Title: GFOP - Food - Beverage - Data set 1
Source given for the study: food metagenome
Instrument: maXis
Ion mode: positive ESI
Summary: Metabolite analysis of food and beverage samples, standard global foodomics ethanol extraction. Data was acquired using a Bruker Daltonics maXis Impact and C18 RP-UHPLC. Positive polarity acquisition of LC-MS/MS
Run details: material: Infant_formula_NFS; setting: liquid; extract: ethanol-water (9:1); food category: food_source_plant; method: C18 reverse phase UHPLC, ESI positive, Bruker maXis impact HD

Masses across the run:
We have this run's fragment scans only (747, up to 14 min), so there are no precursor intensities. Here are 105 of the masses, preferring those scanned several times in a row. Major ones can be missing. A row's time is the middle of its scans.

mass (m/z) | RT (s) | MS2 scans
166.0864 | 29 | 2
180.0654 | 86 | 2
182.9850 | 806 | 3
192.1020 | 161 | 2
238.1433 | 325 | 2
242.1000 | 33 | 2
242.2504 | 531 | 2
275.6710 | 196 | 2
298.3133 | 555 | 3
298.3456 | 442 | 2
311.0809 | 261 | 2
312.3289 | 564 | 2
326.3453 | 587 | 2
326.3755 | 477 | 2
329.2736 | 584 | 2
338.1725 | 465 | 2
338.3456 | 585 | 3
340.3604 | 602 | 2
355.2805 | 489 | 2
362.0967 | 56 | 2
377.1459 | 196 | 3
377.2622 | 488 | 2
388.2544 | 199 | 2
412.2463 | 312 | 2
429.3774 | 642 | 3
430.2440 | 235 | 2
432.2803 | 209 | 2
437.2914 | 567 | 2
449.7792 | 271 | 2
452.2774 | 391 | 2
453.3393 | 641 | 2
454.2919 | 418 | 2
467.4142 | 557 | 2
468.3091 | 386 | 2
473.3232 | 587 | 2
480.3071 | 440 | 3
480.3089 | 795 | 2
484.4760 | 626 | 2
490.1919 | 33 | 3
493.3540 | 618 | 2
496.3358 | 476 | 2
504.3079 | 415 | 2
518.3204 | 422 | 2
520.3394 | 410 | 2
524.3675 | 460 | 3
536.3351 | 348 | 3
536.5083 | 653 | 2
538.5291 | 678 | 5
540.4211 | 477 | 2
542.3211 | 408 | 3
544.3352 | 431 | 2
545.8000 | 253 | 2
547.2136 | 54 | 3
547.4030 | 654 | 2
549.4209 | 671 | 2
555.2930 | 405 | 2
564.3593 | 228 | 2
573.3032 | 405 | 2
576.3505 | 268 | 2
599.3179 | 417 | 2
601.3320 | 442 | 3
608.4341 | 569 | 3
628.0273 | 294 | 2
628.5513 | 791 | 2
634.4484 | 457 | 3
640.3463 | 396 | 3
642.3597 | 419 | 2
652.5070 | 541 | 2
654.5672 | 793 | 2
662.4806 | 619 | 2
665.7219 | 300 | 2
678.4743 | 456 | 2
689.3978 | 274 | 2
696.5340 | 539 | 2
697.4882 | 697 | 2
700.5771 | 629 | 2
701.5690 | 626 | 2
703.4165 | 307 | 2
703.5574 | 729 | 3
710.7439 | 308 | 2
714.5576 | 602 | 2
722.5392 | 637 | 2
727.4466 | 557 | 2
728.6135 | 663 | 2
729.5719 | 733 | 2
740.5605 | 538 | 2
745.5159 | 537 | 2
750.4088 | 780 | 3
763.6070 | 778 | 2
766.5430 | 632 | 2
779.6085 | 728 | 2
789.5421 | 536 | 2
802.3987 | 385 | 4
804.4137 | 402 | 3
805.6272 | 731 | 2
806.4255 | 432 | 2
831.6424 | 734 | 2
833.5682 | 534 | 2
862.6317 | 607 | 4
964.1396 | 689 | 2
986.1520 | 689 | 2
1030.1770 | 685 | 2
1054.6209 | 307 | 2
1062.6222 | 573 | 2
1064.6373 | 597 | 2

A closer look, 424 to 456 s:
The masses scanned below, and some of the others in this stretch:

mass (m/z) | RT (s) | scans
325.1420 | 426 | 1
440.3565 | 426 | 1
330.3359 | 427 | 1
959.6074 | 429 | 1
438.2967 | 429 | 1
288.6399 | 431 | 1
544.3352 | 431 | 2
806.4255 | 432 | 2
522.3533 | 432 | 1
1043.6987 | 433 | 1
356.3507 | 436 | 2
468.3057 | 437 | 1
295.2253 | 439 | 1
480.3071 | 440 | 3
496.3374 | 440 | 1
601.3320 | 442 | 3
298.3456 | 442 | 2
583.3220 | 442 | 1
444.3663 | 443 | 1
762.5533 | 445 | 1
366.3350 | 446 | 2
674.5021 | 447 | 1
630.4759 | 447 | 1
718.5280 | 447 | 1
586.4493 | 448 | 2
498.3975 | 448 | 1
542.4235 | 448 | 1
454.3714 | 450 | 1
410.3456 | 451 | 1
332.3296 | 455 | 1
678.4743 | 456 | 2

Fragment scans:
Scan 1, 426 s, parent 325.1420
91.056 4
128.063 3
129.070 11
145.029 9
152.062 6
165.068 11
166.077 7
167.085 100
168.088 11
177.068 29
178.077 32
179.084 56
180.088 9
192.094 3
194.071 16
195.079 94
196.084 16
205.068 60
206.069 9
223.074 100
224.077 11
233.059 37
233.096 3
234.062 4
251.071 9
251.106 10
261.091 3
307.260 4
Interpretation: Tentative composition C20H21O4+. This scan alone may not settle the call.

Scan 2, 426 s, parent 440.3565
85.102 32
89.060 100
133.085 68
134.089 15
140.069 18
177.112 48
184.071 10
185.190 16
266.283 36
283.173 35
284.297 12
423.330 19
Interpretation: Neutral losses: NH3 to 423.330. Low-mass fragments fit 89.060 C4H9O2+, 85.102 C6H13+.

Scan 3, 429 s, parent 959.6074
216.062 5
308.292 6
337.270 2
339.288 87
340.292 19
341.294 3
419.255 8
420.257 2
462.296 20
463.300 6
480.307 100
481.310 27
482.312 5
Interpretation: The ion is C46H93N2O14P2+.

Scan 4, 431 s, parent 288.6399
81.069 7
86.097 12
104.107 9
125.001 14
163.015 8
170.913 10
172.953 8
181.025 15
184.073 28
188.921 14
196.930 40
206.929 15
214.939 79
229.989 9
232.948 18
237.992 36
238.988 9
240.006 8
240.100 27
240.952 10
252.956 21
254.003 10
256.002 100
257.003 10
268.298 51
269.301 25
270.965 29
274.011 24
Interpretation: Low-mass fragments fit 86.097 C5H12N+.

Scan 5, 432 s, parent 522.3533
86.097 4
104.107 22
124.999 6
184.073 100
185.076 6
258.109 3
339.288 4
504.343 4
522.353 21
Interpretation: lysophosphatidylcholine; LPC 18:1; C26H52NO7P; [M+H]+.
Peak formulas, by exact mass: 522.353 C26H53NO7P+ precursor | 124.999 C2H6O4P+ | 104.107 C5H14NO+

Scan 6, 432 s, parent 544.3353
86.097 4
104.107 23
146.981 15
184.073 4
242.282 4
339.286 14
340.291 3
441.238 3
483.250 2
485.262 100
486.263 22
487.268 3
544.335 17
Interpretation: Appears at about the same time as scan 5, and the two masses fit one molecule, C26H52NO7P, as [M+H]+ there and [M+Na]+ here. That would make the ion C26H52NNaO7P+.

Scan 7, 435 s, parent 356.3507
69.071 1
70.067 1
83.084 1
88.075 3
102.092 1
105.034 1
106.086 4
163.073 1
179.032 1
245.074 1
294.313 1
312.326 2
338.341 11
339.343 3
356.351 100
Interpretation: Neutral losses: H2O to 338.341. Low-mass fragments fit 106.086 C4H12NO2+, 88.075 C4H10NO+, 69.071 C5H9+.

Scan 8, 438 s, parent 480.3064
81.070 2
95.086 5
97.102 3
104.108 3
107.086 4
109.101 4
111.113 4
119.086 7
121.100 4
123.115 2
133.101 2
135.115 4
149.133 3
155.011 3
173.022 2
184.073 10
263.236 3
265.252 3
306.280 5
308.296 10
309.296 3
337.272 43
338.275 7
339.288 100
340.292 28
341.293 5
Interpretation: The ion is C23H47NO7P+.

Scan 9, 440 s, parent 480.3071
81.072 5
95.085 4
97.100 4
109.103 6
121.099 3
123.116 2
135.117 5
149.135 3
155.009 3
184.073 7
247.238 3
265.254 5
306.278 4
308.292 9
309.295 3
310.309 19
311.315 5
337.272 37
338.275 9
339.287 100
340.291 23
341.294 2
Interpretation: Tentative composition C23H47NO7P+. This scan alone may not settle the call.

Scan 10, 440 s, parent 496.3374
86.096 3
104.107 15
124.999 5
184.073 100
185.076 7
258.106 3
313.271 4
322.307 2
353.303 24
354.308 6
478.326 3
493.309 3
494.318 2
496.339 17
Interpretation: [M+H]+ of LPC 16:0, C24H50NO7P (rule-based lipid annotation).
Peak formulas, by exact mass: 496.339 C24H51NO7P+ precursor | 104.107 C5H14NO+

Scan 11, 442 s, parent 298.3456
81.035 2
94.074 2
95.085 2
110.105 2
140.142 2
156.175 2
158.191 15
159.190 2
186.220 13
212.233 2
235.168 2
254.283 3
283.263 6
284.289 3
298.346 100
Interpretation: Low-mass fragments fit 158.191 C10H24N+, 156.175 C10H22N+.

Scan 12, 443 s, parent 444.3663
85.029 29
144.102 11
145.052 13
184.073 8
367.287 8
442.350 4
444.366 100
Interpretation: [M+H]+ of CAR 18:0;O, C25H49NO5 (rule-based lipid annotation).
Peak formulas, by exact mass: 444.366 C25H50NO5+ precursor | 367.287 C22H39O4+ | 144.102 C7H14NO2+ | 85.029 C4H5O2+

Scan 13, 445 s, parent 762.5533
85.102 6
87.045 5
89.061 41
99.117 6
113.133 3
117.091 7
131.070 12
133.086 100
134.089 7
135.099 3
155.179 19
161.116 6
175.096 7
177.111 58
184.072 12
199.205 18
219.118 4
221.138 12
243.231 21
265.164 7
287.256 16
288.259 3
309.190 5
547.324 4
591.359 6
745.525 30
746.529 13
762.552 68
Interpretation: Low-mass fragments fit 99.117 C7H15+, 89.061 C4H9O2+, 87.045 C4H7O2+.

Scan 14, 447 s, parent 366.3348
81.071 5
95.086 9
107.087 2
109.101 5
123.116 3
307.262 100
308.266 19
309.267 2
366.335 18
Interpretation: The ion is C21H45NNaO2+. This ion alone may not settle the call.
Peak formulas, by exact mass: 366.335 C21H45NNaO2+ precursor | 307.262 C18H36NaO2+ (loss of C3H9N) | 109.101 C8H13+ | 95.086 C7H11+ | 81.071 C6H9+

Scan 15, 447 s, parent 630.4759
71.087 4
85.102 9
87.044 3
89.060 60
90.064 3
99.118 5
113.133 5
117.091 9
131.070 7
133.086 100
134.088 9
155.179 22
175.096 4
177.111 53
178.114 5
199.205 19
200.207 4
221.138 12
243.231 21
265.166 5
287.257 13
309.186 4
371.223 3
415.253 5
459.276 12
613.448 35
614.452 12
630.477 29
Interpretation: Low-mass fragments fit 99.118 C7H15+, 89.060 C4H9O2+, 85.102 C6H13+.

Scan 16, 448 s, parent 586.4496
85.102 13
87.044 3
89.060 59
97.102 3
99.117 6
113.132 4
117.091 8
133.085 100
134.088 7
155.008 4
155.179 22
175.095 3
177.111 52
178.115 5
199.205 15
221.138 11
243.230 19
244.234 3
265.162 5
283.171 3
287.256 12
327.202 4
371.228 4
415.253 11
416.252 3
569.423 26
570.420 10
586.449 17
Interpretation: Neutral losses: NH3 to 569.423. Low-mass fragments fit 99.117 C7H15+, 89.060 C4H9O2+, 85.102 C6H13+.

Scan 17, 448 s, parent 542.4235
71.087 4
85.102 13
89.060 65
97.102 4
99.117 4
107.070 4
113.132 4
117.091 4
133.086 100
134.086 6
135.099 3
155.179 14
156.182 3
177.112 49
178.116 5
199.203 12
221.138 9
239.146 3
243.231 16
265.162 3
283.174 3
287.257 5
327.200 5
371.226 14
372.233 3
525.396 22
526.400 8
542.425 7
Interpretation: Low-mass fragments fit 155.179 C11H23+, 89.060 C4H9O2+, 85.102 C6H13+.

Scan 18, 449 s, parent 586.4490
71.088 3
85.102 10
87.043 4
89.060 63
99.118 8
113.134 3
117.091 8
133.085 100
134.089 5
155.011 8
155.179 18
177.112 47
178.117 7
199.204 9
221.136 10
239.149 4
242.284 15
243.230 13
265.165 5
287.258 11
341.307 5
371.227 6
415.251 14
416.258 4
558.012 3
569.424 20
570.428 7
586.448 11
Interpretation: Neutral losses: NH3 to 569.424. Low-mass fragments fit 99.118 C7H15+, 89.060 C4H9O2+, 85.102 C6H13+.

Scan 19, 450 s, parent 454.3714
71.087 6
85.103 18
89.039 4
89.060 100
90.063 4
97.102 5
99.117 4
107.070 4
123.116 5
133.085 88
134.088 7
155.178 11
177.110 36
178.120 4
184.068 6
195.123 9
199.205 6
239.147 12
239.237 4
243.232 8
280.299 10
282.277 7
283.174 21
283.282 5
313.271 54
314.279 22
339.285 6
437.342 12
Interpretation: Low-mass fragments fit 97.102 C7H13+, 89.060 C4H9O2+.

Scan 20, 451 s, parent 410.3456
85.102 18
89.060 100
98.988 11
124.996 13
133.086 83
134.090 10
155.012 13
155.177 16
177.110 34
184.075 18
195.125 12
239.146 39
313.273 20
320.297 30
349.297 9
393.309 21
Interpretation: Low-mass fragments fit 89.060 C4H9O2+, 85.102 C6H13+.

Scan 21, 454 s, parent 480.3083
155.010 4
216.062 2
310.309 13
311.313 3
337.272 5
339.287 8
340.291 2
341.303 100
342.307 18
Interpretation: The ion is C23H47NO7P+. This scan alone may not settle the call.

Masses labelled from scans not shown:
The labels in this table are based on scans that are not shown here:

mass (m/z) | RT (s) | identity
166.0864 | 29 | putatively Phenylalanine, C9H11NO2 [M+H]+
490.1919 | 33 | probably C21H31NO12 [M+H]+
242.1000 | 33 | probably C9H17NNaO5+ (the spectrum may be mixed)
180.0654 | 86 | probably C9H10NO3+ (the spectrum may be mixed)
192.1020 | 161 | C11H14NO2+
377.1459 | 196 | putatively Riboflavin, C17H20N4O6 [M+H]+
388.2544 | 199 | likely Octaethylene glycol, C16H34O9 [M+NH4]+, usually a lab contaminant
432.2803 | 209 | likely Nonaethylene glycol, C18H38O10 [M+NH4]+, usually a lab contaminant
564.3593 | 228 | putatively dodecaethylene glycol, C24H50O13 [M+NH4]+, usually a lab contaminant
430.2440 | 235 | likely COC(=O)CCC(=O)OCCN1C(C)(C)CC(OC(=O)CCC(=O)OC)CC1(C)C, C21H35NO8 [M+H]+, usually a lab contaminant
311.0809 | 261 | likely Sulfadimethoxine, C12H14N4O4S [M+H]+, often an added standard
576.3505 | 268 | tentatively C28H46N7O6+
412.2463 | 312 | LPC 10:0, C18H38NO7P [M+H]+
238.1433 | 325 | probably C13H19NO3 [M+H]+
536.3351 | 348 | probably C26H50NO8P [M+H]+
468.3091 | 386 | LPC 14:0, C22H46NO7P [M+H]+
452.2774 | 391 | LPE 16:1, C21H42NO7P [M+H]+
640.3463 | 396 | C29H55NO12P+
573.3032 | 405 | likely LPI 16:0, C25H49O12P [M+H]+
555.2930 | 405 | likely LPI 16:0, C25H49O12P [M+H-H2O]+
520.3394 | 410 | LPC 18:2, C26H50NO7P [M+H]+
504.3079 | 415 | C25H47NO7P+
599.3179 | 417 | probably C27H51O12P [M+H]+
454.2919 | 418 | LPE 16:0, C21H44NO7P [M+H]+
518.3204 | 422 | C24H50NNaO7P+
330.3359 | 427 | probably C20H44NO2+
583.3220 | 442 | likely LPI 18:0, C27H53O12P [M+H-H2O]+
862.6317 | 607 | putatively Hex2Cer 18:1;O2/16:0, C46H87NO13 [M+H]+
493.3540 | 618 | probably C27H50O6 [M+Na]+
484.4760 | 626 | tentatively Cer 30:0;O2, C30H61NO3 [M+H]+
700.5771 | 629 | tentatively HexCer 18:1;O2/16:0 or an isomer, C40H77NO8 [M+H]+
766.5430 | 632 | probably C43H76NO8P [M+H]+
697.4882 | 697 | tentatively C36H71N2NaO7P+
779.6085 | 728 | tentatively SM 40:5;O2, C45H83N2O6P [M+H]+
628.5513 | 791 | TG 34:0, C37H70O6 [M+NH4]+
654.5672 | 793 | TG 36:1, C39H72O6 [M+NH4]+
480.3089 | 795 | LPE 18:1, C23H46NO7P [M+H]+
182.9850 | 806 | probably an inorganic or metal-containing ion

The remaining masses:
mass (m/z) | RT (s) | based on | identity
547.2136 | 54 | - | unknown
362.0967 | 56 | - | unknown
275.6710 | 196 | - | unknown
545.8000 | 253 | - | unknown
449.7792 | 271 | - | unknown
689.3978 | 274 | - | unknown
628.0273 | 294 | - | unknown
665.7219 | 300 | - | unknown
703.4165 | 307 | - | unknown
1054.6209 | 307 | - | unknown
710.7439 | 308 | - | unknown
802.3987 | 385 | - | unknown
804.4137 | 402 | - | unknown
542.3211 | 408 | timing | probably [M+Na]+ of the molecule that gives 520.3394 (LPC 18:2)
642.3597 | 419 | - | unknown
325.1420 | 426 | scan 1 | tentatively C20H21O4+
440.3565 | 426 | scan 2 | unknown
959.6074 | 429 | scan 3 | probably C46H93N2O14P2+
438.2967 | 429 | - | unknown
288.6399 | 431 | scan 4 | unknown
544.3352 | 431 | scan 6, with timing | probably [M+Na]+ of the molecule that gives 522.3533 (LPC 18:1)
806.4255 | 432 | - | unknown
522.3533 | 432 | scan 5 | LPC 18:1, C26H52NO7P [M+H]+
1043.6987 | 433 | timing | probably [2M+H]+ of the molecule that gives 522.3533 (LPC 18:1)
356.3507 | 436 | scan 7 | unknown
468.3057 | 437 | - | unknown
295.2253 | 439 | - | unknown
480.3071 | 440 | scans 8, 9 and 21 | probably C23H47NO7P+
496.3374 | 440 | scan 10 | LPC 16:0, C24H50NO7P [M+H]+
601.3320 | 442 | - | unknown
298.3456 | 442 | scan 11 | unknown
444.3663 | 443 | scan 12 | CAR 18:0;O, C25H49NO5 [M+H]+
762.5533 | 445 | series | probably a PEG-type polymer or detergent, one of a series with steps of C2H4O
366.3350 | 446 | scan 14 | probably C21H45NNaO2+
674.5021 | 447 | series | probably a PEG-type polymer or detergent, one of a series with steps of C2H4O
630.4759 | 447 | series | probably a PEG-type polymer or detergent, one of a series with steps of C2H4O
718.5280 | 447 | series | probably a PEG-type polymer or detergent, one of a series with steps of C2H4O
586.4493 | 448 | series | probably a PEG-type polymer or detergent, one of a series with steps of C2H4O
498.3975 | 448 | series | probably a PEG-type polymer or detergent, one of a series with steps of C2H4O
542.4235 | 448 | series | probably a PEG-type polymer or detergent, one of a series with steps of C2H4O
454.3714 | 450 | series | probably a PEG-type polymer or detergent, one of a series with steps of C2H4O
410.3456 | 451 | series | probably a PEG-type polymer or detergent, one of a series with steps of C2H4O
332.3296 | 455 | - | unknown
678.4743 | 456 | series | probably a PEG-type polymer or detergent, one of a series with steps of C2H4O
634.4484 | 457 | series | probably a PEG-type polymer or detergent, one of a series with steps of C2H4O
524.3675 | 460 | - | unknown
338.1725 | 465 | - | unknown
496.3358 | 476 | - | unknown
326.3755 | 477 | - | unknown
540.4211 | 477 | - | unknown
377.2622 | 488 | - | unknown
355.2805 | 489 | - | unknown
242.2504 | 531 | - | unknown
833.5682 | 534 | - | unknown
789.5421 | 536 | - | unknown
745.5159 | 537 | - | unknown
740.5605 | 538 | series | probably a PEG-type polymer or detergent, one of a series with steps of C2H4O
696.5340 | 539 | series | probably a PEG-type polymer or detergent, one of a series with steps of C2H4O
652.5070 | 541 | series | probably a PEG-type polymer or detergent, one of a series with steps of C2H4O
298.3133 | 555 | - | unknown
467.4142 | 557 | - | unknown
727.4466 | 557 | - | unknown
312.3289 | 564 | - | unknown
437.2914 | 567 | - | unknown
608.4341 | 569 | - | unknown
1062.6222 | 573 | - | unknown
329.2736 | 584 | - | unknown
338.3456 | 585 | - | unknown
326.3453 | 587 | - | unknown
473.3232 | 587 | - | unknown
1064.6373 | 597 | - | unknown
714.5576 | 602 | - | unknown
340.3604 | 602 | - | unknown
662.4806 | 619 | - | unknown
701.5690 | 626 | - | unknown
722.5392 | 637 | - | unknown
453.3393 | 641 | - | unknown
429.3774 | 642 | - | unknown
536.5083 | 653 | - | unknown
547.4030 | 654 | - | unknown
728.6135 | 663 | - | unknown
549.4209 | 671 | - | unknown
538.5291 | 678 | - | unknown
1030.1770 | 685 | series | probably a PEG-type polymer or detergent, one of a series with steps of C2H4O
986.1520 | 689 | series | probably a PEG-type polymer or detergent, one of a series with steps of C2H4O
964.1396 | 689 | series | probably a PEG-type polymer or detergent, one of a series with steps of C2H4O
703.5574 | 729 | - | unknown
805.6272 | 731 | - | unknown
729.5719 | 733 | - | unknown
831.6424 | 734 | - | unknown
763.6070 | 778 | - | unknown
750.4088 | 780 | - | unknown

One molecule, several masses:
- At 410 s, 2 masses probably come from one molecule, LPC 18:2 (C26H50NO7P): 520.3394 [M+H]+ and 542.3211 [M+Na]+.
- At 432 s, 3 masses probably come from one molecule, LPC 18:1 (C26H52NO7P): 522.3533 [M+H]+, 544.3352 [M+Na]+ and 1043.6987 [2M+H]+.